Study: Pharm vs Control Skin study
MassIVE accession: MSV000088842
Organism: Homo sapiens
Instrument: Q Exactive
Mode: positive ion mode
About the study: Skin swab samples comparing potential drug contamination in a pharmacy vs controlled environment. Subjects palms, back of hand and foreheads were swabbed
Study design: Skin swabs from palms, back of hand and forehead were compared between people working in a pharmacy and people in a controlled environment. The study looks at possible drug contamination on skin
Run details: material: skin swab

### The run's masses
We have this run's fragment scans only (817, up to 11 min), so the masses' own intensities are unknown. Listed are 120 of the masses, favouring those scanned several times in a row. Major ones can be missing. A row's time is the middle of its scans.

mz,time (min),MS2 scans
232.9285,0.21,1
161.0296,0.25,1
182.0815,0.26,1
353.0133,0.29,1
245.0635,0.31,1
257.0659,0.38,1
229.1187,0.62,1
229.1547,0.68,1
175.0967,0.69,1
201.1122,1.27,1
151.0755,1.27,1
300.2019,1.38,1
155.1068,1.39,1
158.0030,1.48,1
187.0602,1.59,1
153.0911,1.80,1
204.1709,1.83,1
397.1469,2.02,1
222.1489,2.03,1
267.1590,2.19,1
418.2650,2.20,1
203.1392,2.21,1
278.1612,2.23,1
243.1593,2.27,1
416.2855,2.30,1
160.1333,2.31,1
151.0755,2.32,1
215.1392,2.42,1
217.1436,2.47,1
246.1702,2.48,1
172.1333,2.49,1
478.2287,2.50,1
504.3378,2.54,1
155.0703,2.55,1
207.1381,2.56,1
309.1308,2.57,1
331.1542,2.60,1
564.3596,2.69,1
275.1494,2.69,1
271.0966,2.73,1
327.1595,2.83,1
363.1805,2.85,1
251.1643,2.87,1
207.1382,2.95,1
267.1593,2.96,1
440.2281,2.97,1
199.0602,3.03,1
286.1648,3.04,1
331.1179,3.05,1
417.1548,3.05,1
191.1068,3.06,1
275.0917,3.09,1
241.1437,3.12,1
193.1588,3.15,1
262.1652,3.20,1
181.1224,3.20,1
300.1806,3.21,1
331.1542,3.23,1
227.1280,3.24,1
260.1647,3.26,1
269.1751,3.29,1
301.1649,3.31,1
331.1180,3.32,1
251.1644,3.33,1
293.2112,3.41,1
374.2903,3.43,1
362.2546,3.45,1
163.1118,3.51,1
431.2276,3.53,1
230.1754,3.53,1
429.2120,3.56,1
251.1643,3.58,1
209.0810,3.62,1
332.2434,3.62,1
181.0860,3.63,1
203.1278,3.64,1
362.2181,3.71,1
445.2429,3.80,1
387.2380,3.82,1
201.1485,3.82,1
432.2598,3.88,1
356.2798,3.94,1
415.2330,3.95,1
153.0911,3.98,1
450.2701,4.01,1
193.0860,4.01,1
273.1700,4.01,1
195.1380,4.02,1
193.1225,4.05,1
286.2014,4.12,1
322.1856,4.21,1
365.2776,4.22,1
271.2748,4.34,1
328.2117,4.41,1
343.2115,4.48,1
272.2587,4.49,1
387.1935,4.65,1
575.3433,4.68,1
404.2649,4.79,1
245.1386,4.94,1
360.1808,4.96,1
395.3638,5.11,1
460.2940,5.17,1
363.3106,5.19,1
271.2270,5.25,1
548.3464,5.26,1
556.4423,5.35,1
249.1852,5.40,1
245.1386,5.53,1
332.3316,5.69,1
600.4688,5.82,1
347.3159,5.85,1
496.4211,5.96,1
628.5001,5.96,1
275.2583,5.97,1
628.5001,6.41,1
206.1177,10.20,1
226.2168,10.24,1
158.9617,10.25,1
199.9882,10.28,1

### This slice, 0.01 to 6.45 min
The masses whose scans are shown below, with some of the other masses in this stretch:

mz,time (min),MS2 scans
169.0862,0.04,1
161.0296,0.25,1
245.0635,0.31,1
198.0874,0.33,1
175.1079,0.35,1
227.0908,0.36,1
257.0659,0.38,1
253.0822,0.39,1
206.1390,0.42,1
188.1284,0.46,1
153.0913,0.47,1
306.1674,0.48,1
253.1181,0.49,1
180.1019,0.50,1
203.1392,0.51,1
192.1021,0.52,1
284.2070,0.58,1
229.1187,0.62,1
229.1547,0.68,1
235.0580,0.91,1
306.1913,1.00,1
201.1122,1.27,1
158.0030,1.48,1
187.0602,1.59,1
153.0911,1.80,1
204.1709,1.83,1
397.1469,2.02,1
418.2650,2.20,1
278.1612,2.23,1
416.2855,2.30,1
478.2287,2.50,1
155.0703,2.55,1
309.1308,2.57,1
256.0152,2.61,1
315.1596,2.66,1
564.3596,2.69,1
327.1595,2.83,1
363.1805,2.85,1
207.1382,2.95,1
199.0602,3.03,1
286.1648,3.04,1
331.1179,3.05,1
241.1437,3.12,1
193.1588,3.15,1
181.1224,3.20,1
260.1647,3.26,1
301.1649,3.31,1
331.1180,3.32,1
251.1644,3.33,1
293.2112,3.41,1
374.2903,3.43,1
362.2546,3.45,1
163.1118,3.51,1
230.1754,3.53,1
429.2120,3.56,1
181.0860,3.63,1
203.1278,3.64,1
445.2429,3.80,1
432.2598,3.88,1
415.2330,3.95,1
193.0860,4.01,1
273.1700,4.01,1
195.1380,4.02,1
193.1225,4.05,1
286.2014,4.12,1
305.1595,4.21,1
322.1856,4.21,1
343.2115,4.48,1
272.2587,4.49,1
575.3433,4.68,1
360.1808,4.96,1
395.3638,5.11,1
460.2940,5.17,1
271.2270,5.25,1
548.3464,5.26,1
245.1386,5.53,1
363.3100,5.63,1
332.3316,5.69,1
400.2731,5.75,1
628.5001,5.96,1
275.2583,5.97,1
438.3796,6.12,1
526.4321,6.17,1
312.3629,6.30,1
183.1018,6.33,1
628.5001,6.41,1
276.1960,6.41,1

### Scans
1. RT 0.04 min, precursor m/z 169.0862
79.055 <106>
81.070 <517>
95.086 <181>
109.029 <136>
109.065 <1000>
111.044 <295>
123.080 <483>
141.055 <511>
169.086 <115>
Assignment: Likely formula C9H12O3 ([M+H]+, ion C9H13O3+). (p = 0.79).
Peak formulas, by exact mass:
79.055: C6H7+ (loss of C3H6O3)
81.070: C6H9+ (loss of C3H4O3)
95.086: C7H11+ (loss of C2H2O3)
109.029: C6H5O2+ (loss of C3H8O)
109.065: C7H9O+ (loss of C2H4O2)
111.044: C6H7O2+ (loss of C3H6O)
123.080: C8H11O+ (loss of CH2O2)
141.055: C7H9O3+ (loss of C2H4)
169.086: precursor
Candidates for C9H12O3 [M+H]+, with the chance of each:
3-methyl-2-(3-oxobutyl)-2H-furan-5-one, CC(=O)CCC1OC(=O)C=C1C (24%)
CC(=O)CCC1=C(C)COC1=O (in silico) (8%)
3,5-dimethyl-5-(2-oxopropyl)furan-2-one, CC(=O)CC1(C)C=C(C)C(=O)O1 (5%)
2-(3-oxobutyl)cyclopentane-1,3-dione, CC(=O)CCC1C(=O)CCC1=O (3%)
none of these (60%)

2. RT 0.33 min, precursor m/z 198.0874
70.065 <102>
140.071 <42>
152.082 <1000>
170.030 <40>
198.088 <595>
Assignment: Likely formula C8H11N3O3 ([M+H]+, ion C8H12N3O3+). (p = 0.99). Likely class: Carboxylic acids and derivatives.
Peak formulas, by exact mass:
70.065: C4H8N+
140.071: C7H10NO2+ (loss of CH2N2O)
152.082: C7H10N3O+ (loss of CH2O2)
198.088: precursor
Candidates for C8H11N3O3 [M+H]+, with the chance of each:
N-Acetylhistidine, CC(=O)NC(Cc1cnc[nH]1)C(=O)O (46%)
none of these (54%)

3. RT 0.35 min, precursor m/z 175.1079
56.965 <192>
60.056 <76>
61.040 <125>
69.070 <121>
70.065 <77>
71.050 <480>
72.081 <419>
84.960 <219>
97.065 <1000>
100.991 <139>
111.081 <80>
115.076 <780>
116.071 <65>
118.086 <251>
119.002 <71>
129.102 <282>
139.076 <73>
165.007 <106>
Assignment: Likely formula C7H14N2O3 ([M+H]+, ion C7H15N2O3+). (p = 0.96).
Peak formulas, by exact mass:
69.070: C5H9+
70.065: C4H8N+
71.050: C4H7O+
72.081: C4H10N+
97.065: C6H9O+ (loss of CH6N2O2)
115.076: C6H11O2+ (loss of CH4N2O)
116.071: C5H10NO2+ (loss of C2H5NO)
118.086: C5H12NO2+ (loss of C2H3NO)
129.102: C6H13N2O+ (loss of CH2O2)

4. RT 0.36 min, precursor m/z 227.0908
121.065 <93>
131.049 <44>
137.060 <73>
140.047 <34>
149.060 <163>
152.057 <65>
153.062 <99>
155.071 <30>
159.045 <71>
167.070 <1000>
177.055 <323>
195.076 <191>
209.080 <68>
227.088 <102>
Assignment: Likely formula C11H14O5 ([M+H]+, ion C11H15O5+). (p = 0.95).
Peak formulas, by exact mass:
121.065: C8H9O+
131.049: C9H7O+
137.060: C8H9O2+ (loss of C3H6O3)
149.060: C9H9O2+ (loss of C2H6O3)
159.045: C10H7O2+
167.070: C9H11O3+ (loss of C2H4O2)
177.055: C10H9O3+

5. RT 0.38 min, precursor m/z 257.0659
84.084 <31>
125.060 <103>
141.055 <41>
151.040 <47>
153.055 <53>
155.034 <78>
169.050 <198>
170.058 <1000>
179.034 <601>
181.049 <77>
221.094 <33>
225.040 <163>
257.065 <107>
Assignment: Likely formula C11H12O7 ([M+H]+, ion C11H13O7+). (p = 0.76).
Peak formulas, by exact mass:
125.060: C7H9O2+
141.055: C7H9O3+
151.040: C8H7O3+
153.055: C8H9O3+
155.034: C7H7O4+
169.050: C8H9O4+ (loss of C3H4O3)
170.058: C8H10O4+•
179.034: C9H7O4+ (loss of C2H6O3)
181.049: C9H9O4+ (loss of C2H4O3)
225.040: C10H9O6+ (loss of CH4O)
257.065: precursor

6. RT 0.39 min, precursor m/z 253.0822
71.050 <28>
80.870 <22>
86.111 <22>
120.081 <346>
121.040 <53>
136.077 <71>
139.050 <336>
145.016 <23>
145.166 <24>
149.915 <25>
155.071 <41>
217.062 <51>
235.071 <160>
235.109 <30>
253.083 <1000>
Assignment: Likely formula C11H12N2O5 ([M+H]+, ion C11H13N2O5+). (p = 0.92).
Peak formulas, by exact mass:
71.050: C4H7O+
120.081: C8H10N+
121.040: C6H5N2O+
136.077: C8H10NO+
139.050: C6H7N2O2+
155.071: C8H11O3+ (loss of C3H2N2O2)
217.062: C11H9N2O3+ (loss of 2 H2O)
235.071: C11H11N2O4+ (loss of H2O)
253.083: precursor
Candidates for C11H12N2O5 [M+H]+, with the chance of each:
O=C(O)CCCC(=O)Nc1ncccc1C(=O)O (in silico) (15%)
none of these (85%)

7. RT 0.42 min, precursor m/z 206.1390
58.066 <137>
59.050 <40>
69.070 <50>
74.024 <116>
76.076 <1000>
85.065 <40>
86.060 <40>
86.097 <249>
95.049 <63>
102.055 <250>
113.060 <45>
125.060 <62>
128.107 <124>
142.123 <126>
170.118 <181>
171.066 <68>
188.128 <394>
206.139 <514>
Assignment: Tentative: Dexpanthenol (C9H19NO4, [M+H]+), CC(C)(CO)C(O)C(=O)NCCCO, or a close isomer. Class: Lipids and lipid-like molecules / Fatty Acyls.
Peak formulas, by exact mass:
58.066: C3H8N+
59.050: C3H7O+
69.070: C5H9+
74.024: C2H4NO2+
76.076: C3H10NO+
85.065: C5H9O+
86.060: C4H8NO+
95.049: C6H7O+
102.055: C4H8NO2+
113.060: C6H9O2+
142.123: C8H16NO+ (loss of CH2O2 + H2O)
170.118: C9H16NO2+ (loss of 2 H2O)
188.128: C9H18NO3+ (loss of H2O)
206.139: precursor

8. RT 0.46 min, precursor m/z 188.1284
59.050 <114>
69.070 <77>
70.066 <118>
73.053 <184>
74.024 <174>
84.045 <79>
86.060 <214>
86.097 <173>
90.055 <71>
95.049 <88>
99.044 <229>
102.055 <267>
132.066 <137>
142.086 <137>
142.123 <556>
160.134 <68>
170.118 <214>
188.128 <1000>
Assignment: Elutes with scan 7, and together they fit one molecule, C9H19NO4, as [M+H]+ there and [M+H-H2O]+ here. So this ion is probably C9H18NO3+.
Peak formulas, by exact mass:
59.050: C3H7O+
69.070: C5H9+
70.066: C4H8N+
74.024: C2H4NO2+
84.045: C4H6NO+
86.060: C4H8NO+
86.097: C5H12N+
90.055: C3H8NO2+ (loss of C6H10O)
95.049: C6H7O+
99.044: C5H7O2+ (loss of C4H11NO)
102.055: C4H8NO2+ (loss of C5H10O)
132.066: C5H10NO3+ (loss of C4H8)
142.086: C7H12NO2+ (loss of C2H6O)
142.123: C8H16NO+ (loss of CH2O2)
160.134: C8H18NO2+ (loss of CO)
170.118: C9H16NO2+ (loss of H2O)
188.128: precursor

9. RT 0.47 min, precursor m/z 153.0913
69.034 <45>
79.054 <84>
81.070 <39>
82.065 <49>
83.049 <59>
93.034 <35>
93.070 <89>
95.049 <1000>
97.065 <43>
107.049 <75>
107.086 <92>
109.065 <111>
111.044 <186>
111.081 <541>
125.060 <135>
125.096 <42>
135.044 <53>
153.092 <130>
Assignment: Ion formula C9H13O2+; adduct and structure open. (p = 1.00).
Peak formulas, by exact mass:
69.034: C4H5O+ (loss of C5H8O)
79.054: C6H7+ (loss of C3H6O2)
83.049: C5H7O+ (loss of C4H6O)
93.070: C7H9+ (loss of C2H4O2)
95.049: C6H7O+ (loss of C3H6O)
97.065: C6H9O+ (loss of C3H4O)
107.049: C7H7O+ (loss of C2H6O)
107.086: C8H11+ (loss of CH2O2)
109.065: C7H9O+ (loss of C2H4O)
111.044: C6H7O2+ (loss of C3H6)
111.081: C7H11O+ (loss of C2H2O)
125.060: C7H9O2+ (loss of C2H4)
125.096: C8H13O+ (loss of CO)
153.092: precursor

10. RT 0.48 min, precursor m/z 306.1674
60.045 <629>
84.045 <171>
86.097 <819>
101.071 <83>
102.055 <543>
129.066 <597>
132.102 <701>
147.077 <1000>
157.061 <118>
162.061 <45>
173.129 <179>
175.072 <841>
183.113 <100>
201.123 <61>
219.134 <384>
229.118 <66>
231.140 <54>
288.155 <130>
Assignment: Likely formula C12H23N3O6 ([M+H]+, ion C12H24N3O6+). (p = 1.00). Likely class: Polypeptides.
Peak formulas, by exact mass:
60.045: C2H6NO+
84.045: C4H6NO+
86.097: C5H12N+
101.071: C4H9N2O+
102.055: C4H8NO2+
129.066: C5H9N2O2+
132.102: C6H14NO2+
147.077: C5H11N2O3+
157.061: C6H9N2O3+
173.129: C8H17N2O2+
175.072: C6H11N2O4+
183.113: C9H15N2O2+
201.123: C9H17N2O3+
219.134: C9H19N2O4+ (loss of C3H5NO2)
229.118: C10H17N2O4+ (loss of C2H7NO2)
288.155: C12H22N3O5+ (loss of H2O)
Candidates for C12H23N3O6 [M+H]+, with the chance of each:
Ser-Ser-Leu, CC(C)CC(NC(=O)C(CO)NC(=O)C(N)CO)C(=O)O (49%)
Ser-Ser-Ile, CCC(C)C(NC(=O)C(CO)NC(=O)C(N)CO)C(=O)O (10%)
none of these (41%)

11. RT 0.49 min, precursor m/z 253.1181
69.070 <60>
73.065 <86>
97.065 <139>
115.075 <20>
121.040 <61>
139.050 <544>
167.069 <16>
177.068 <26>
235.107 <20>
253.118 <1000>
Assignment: Likely formula C12H16N2O4 ([M+H]+, ion C12H17N2O4+). (p = 0.93).
Peak formulas, by exact mass:
69.070: C5H9+
73.065: C4H9O+
97.065: C6H9O+
121.040: C6H5N2O+
139.050: C6H7N2O2+
253.118: precursor

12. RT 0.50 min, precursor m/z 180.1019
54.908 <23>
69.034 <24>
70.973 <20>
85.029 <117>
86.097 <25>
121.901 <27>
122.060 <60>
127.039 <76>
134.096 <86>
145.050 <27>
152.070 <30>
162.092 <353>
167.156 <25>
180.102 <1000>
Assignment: Likely formula C10H13NO2 ([M+H]+, ion C10H14NO2+). (p = 0.82).
Peak formulas, by exact mass:
69.034: C4H5O+
85.029: C4H5O2+ (loss of C6H9N)
122.060: C7H8NO+ (loss of C3H6O)
134.096: C9H12N+ (loss of CH2O2)
152.070: C8H10NO2+ (loss of C2H4)
162.092: C10H12NO+ (loss of H2O)
180.102: precursor

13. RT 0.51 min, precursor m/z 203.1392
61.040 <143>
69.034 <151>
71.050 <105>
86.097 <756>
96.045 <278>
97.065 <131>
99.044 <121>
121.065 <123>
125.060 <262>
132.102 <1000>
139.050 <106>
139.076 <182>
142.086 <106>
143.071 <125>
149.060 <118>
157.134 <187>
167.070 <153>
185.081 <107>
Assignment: Likely formula C9H18N2O3 ([M+H]+, ion C9H19N2O3+). (p = 1.00). Likely class: Carboxylic acids and derivatives.
Peak formulas, by exact mass:
69.034: C4H5O+
71.050: C4H7O+
86.097: C5H12N+
96.045: C5H6NO+
97.065: C6H9O+
99.044: C5H7O2+
121.065: C8H9O+
125.060: C7H9O2+
132.102: C6H14NO2+ (loss of C3H5NO)
139.076: C8H11O2+
142.086: C7H12NO2+ (loss of C2H7NO)
143.071: C7H11O3+ (loss of C2H8N2)
157.134: C8H17N2O+ (loss of CH2O2)

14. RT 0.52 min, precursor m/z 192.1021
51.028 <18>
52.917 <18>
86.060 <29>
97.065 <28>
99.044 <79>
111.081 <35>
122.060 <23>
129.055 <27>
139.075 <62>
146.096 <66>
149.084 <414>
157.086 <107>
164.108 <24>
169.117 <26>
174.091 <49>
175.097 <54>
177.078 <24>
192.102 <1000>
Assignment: Ion formula C11H14NO2+; adduct and structure open. (p = 0.98).
Peak formulas, by exact mass:
86.060: C4H8NO+
97.065: C6H9O+ (loss of C5H5NO)
99.044: C5H7O2+ (loss of C6H7N)
111.081: C7H11O+ (loss of C4H3NO)
122.060: C7H8NO+ (loss of C4H6O)
139.075: C8H11O2+ (loss of C3H3N)
146.096: C10H12N+ (loss of CH2O2)
149.084: C9H11NO+•
164.108: C10H14NO+ (loss of CO)
174.091: C11H12NO+ (loss of H2O)
192.102: precursor

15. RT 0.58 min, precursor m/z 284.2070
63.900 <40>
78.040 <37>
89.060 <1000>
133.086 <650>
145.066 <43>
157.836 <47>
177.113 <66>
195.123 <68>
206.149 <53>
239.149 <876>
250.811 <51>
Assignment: [M+NH4]+ of C12H26O6; best candidate, uncertain: 3,6,9,12,15-Pentaoxaheptadecan-1-ol, CCOCCOCCOCCOCCOCCO. (p = 0.54). Likely class: Organooxygen compounds.
Peak formulas, by exact mass:
89.060: C4H9O2+
133.086: C6H13O3+
195.123: C8H19O5+ (loss of C4H11NO)
239.149: C10H23O6+ (loss of C2H7N)
Candidates for C12H26O6 [M+NH4]+, with the chance of each:
3,6,9,12,15-Pentaoxaheptadecan-1-ol, CCOCCOCCOCCOCCOCCO (54%)
none of these (46%)

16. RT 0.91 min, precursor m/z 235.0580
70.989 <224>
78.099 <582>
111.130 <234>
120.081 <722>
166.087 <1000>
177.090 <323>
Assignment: Formula: undetermined. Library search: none.

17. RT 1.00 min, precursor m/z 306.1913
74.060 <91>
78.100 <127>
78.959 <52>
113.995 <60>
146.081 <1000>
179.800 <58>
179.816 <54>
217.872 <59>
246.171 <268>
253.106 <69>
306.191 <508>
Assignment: Precursor loses C2H4O2 to 246.171. Tentative formulas, best first: C14H28NO6+ 0.64. Under C14H28NO6+: assigned ions: 246.171 C12H24NO4+, 146.081 C6H12NO3+, 74.060 C3H8NO+. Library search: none.

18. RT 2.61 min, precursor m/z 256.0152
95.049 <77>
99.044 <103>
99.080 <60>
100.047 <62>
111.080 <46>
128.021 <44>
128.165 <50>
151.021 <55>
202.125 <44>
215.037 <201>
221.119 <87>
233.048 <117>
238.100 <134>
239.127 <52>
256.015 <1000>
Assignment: Formula: undetermined. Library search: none.

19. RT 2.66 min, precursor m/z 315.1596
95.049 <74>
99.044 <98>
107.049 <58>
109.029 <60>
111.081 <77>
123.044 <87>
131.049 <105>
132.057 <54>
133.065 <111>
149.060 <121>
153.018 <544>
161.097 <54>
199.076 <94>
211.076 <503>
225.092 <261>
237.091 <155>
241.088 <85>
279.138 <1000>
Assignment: Likely formula C19H22O4 ([M+H]+, ion C19H23O4+). (p = 0.87).
Peak formulas, by exact mass:
95.049: C6H7O+
99.044: C5H7O2+
107.049: C7H7O+
109.029: C6H5O2+
111.081: C7H11O+
123.044: C7H7O2+
131.049: C9H7O+
133.065: C9H9O+
149.060: C9H9O2+
153.018: C7H5O4+
161.097: C11H13O+
199.076: C13H11O2+
211.076: C14H11O2+
237.091: C16H13O2+
279.138: C19H19O2+ (loss of 2 H2O)
Candidates for C19H22O4 [M+H]+, with the chance of each:
Oc1ccc2cc1Oc1ccc(cc1)CCC(O)CC(O)CC2 (30%)
Oc1ccc2cc1Oc1ccc(cc1)CCCCC(O)C(O)C2 (in silico) (5%)
none of these (65%)

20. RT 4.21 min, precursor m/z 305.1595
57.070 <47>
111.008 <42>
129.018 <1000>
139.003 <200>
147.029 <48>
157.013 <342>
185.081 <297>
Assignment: Tentatively 5-butoxy-3-butoxycarbonyl-3-hydroxy-5-oxopentanoic acid, CCCCOC(=O)CC(O)(CC(=O)O)C(=O)OCCCC or a related isomer (C14H24O7, [M+H]+). (p = 0.52). Likely class: Carboxylic acids and derivatives.
Peak formulas, by exact mass:
57.070: C4H9+
111.008: C5H3O3+
129.018: C5H5O4+
147.029: C5H7O5+
157.013: C6H5O5+
185.081: C9H13O4+
Candidates for C14H24O7 [M+H]+, with the chance of each:
5-butoxy-3-butoxycarbonyl-3-hydroxy-5-oxopentanoic acid, CCCCOC(=O)CC(O)(CC(=O)O)C(=O)OCCCC (22%)
1,3-Dibutyl citrate, CCCCOC(=O)CC(O)(CC(=O)OCCCC)C(=O)O (22%)
CCCCOC(=O)CC(O)(CC(=O)OCC)C(=O)OCC (3%)
none of these (53%)

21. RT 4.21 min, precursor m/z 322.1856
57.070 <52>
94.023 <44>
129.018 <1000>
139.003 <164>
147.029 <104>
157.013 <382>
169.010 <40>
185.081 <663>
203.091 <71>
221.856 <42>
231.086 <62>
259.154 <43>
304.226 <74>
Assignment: Comes out with scan 20, and the two masses fit one molecule, C14H24O7, as [M+H]+ there and [M+NH4]+ here. From this scan alone: Tentatively 1,3-Dibutyl citrate, CCCCOC(=O)CC(O)(CC(=O)OCCCC)C(=O)O or a related isomer (C14H24O7, [M+NH4]+). (p = 0.51). Likely class: Carboxylic acids and derivatives.
Peak formulas, by exact mass:
57.070: C4H9+
129.018: C5H5O4+
147.029: C5H7O5+
157.013: C6H5O5+
203.091: C9H15O5+
259.154: C13H23O5+ (loss of CH5NO2)
Candidates for C14H24O7 [M+NH4]+, with the chance of each:
1,3-Dibutyl citrate, CCCCOC(=O)CC(O)(CC(=O)OCCCC)C(=O)O (28%)
5-butoxy-3-butoxycarbonyl-3-hydroxy-5-oxopentanoic acid, CCCCOC(=O)CC(O)(CC(=O)O)C(=O)OCCCC (9%)
none of these (63%)

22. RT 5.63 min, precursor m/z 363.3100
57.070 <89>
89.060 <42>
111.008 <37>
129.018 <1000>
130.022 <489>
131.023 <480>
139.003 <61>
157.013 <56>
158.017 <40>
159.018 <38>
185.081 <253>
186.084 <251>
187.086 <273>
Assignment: Ion formula probably C20H43O5+. A better scan would help confirm this. Some main peaks are unassigned, so the spectrum may be mixed.

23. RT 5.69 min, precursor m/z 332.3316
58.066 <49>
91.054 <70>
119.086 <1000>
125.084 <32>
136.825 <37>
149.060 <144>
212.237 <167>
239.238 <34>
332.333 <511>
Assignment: [M]+ of C23H42N; probably dodecyl-[(4-ethylphenyl)methyl]-dimethylazanium, CCCCCCCCCCCC[N+](C)(C)Cc1ccc(CC)cc1 or a near isomer. (p = 0.71). Likely class: Benzene and substituted derivatives.
Peak formulas, by exact mass:
58.066: C3H8N+
91.054: C7H7+
119.086: C9H11+
212.237: C14H30N+
332.333: precursor

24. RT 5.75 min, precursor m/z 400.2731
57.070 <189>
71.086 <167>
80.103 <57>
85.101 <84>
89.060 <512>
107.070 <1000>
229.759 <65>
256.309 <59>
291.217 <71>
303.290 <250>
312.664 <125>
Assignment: Tentatively 2-(2-tetradecoxyethoxy)ethyl hydrogen sulfate, CCCCCCCCCCCCCCOCCOCCOS(=O)(=O)O or a related isomer (C18H38O6S, [M+NH4]+). (p = 0.58). Likely class: Organic sulfuric acids and derivatives.
Peak formulas, by exact mass:
57.070: C4H9+
71.086: C5H11+
85.101: C6H13+
89.060: C4H9O2+
107.070: C4H11O3+
291.217: C15H31O5+
303.290: C18H39O3+ (loss of H3NO3S)

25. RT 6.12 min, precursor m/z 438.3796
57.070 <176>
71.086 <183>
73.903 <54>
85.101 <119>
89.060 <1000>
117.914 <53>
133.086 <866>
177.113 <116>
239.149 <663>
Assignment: Likely formula C23H48O6 ([M+NH4]+, ion C23H52NO6+). (p = 0.88). Likely class: Organooxygen compounds.
Peak formulas, by exact mass:
57.070: C4H9+
71.086: C5H11+
85.101: C6H13+
239.149: C10H23O6+
Candidates for C23H48O6 [M+NH4]+, with the chance of each:
2-[2-[2-[2-(2-tridecoxyethoxy)ethoxy]ethoxy]ethoxy]ethanol, CCCCCCCCCCCCCOCCOCCOCCOCCOCCO (13%)
CCCCCCCCCCCC(C)OCCOCCOCCOCCOCCO (in silico) (8%)
CCCCCCCC(CCCCC)OCCOCCOCCOCCOCCO (3%)
none of these (76%)

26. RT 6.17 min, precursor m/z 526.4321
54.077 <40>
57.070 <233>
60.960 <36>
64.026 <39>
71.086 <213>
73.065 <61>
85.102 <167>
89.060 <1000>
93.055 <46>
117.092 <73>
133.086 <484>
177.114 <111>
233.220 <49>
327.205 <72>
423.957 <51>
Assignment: Tentatively CCCCCCCCCCCCCOCCOCCOCCOCCOCCOCCOCCO or a related isomer (C27H56O8, [M+NH4]+). (p = 0.69). Likely class: Organooxygen compounds.
Peak formulas, by exact mass:
57.070: C4H9+
71.086: C5H11+
73.065: C4H9O+
85.102: C6H13+
93.055: C3H9O3+
117.092: C6H13O2+

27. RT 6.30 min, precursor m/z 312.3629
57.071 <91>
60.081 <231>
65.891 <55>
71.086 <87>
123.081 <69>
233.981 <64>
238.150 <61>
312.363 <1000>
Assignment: [M]+ of C21H46N; probably trimethyl(octadecyl)azanium, CCCCCCCCCCCCCCCCCC[N+](C)(C)C or a near isomer. (p = 0.73). Likely class: Organonitrogen compounds.
Peak formulas, by exact mass:
57.071: C4H9+
60.081: C3H10N+
71.086: C5H11+
312.363: precursor

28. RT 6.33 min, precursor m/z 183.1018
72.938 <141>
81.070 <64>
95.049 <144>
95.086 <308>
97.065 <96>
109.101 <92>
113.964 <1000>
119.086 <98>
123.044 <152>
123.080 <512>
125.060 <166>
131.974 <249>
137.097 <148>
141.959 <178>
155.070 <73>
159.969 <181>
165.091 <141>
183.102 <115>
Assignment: Likely formula C10H14O3 ([M+H]+, ion C10H15O3+). Some main peaks are unassigned, so the spectrum may be mixed.

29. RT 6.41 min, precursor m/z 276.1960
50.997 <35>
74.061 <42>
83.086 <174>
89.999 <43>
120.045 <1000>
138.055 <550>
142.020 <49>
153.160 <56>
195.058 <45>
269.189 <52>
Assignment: [M+H]+ of C17H25NO2; best candidate, uncertain: Menthyl anthranilate, CC1CCC(C(C)C)C(OC(=O)c2ccccc2N)C1. (p = 0.68). Likely class: Prenol lipids.
Peak formulas, by exact mass:
83.086: C6H11+
120.045: C7H6NO+
138.055: C7H8NO2+
Candidates for C17H25NO2 [M+H]+, with the chance of each:
Menthyl anthranilate, CC1CCC(C(C)C)C(OC(=O)c2ccccc2N)C1 (68%)
Citronellyl anthranilate, CC(C)=CCCC(C)CCOC(=O)c1ccccc1N (15%)
none of these (17%)

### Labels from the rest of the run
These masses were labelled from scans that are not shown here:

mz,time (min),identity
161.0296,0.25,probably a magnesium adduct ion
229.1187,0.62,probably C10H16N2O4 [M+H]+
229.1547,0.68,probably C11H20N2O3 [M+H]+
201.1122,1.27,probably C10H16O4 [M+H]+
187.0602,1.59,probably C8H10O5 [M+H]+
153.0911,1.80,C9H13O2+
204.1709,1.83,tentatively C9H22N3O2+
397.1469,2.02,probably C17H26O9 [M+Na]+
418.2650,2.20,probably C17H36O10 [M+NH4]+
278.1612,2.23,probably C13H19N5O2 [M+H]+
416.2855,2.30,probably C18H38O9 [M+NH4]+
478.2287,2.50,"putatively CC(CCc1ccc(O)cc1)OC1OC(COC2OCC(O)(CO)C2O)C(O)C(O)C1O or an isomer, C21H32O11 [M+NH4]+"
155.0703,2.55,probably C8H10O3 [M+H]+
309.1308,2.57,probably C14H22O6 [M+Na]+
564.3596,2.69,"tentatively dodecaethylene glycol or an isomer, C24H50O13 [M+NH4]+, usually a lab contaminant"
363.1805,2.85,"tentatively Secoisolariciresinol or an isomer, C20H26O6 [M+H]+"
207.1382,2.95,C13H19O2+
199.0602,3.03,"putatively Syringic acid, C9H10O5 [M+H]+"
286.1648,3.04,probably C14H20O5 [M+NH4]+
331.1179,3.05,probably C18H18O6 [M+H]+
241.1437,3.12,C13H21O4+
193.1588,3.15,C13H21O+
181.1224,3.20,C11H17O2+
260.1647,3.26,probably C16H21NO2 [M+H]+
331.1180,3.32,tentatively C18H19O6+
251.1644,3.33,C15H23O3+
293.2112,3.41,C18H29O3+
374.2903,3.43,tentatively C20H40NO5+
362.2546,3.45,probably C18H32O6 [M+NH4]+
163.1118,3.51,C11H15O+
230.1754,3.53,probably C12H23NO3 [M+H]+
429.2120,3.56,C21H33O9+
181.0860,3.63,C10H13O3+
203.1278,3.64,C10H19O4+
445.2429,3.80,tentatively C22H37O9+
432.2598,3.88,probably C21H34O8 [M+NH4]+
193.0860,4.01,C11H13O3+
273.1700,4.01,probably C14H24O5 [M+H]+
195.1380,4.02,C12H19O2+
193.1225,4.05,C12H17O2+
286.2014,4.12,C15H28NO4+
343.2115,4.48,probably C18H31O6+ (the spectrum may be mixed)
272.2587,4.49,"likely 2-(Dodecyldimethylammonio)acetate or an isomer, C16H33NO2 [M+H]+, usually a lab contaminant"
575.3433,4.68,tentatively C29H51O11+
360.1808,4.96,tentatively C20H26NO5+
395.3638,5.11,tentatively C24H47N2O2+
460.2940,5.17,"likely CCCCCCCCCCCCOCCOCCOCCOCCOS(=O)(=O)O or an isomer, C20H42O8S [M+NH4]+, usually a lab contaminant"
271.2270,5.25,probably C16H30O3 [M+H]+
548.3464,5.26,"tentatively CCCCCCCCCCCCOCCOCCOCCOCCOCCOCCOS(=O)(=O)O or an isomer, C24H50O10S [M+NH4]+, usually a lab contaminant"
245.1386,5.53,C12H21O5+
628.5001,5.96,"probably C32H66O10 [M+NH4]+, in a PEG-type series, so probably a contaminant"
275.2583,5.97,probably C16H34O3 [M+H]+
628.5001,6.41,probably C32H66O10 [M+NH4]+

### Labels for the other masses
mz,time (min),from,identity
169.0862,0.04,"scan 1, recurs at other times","probably C9H12O3 [M+H]+ (perhaps background, or a peak's tail)"
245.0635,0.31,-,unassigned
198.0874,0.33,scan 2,probably C8H11N3O3 [M+H]+
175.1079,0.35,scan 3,probably C7H14N2O3 [M+H]+
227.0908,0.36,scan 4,probably C11H14O5 [M+H]+
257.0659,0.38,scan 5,probably C11H12O7 [M+H]+
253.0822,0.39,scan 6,probably C11H12N2O5 [M+H]+
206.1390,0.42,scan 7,"tentatively Dexpanthenol or an isomer, C9H19NO4 [M+H]+"
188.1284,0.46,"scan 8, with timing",probably [M+H-H2O]+ of the molecule that gives 206.1390 (tentatively Dexpanthenol or an isomer)
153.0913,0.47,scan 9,C9H13O2+
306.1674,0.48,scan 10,probably C12H23N3O6 [M+H]+
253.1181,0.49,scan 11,probably C12H16N2O4 [M+H]+
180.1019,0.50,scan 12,probably C10H13NO2 [M+H]+
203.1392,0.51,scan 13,probably C9H18N2O3 [M+H]+
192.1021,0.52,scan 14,C11H14NO2+
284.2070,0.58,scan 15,"tentatively 3,6,9,12,15-Pentaoxaheptadecan-1-ol, C12H26O6 [M+NH4]+, usually a lab contaminant"
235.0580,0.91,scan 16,unassigned
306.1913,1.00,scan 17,unassigned
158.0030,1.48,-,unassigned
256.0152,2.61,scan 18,unassigned
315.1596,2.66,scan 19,probably C19H22O4 [M+H]+
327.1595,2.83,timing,probably [M+H-2H2O]+ of the molecule that gives 363.1805 (tentatively Secoisolariciresinol or an isomer)
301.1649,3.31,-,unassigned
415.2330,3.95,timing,probably [M+H]+ of the molecule that gives 432.2598 (C21H34O8)
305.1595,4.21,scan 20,"tentatively 5-butoxy-3-butoxycarbonyl-3-hydroxy-5-oxopentanoic acid or an isomer, C14H24O7 [M+H]+"
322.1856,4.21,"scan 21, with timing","tentatively 1,3-Dibutyl citrate or an isomer, C14H24O7 [M+NH4]+, usually a lab contaminant, though it may just be [M+NH4]+ of the molecule that gives 305.1595 (C14H24O7)"
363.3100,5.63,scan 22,tentatively C20H43O5+ (the spectrum may be mixed)
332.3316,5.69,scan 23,"likely dodecyl-[(4-ethylphenyl)methyl]-dimethylazanium or an isomer, C23H42N [M]+, usually a lab contaminant"
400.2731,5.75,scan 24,"tentatively 2-(2-tetradecoxyethoxy)ethyl hydrogen sulfate or an isomer, C18H38O6S [M+NH4]+, usually a lab contaminant"
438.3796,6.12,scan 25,probably C23H48O6 [M+NH4]+
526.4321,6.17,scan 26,"tentatively CCCCCCCCCCCCCOCCOCCOCCOCCOCCOCCOCCO or an isomer, C27H56O8 [M+NH4]+, usually a lab contaminant"
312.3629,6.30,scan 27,"likely trimethyl(octadecyl)azanium or an isomer, C21H46N [M]+, usually a lab contaminant"
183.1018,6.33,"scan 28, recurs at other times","probably C10H14O3 [M+H]+ (the spectrum may be mixed) (perhaps background, or a peak's tail)"
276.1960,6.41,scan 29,"tentatively Menthyl anthranilate, C17H25NO2 [M+H]+"

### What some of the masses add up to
- At 0.42 min, 2 masses probably come from one molecule, tentatively Dexpanthenol or an isomer (C9H19NO4): 206.1390 [M+H]+ and 188.1284 [M+H-H2O]+.
- At 2.85 min, 2 masses probably come from one molecule, tentatively Secoisolariciresinol or an isomer (C20H26O6): 363.1805 [M+H]+ and 327.1595 [M+H-2H2O]+.
- At 3.88 min, 2 masses probably come from one molecule, C21H34O8: 432.2598 [M+NH4]+ and 415.2330 [M+H]+.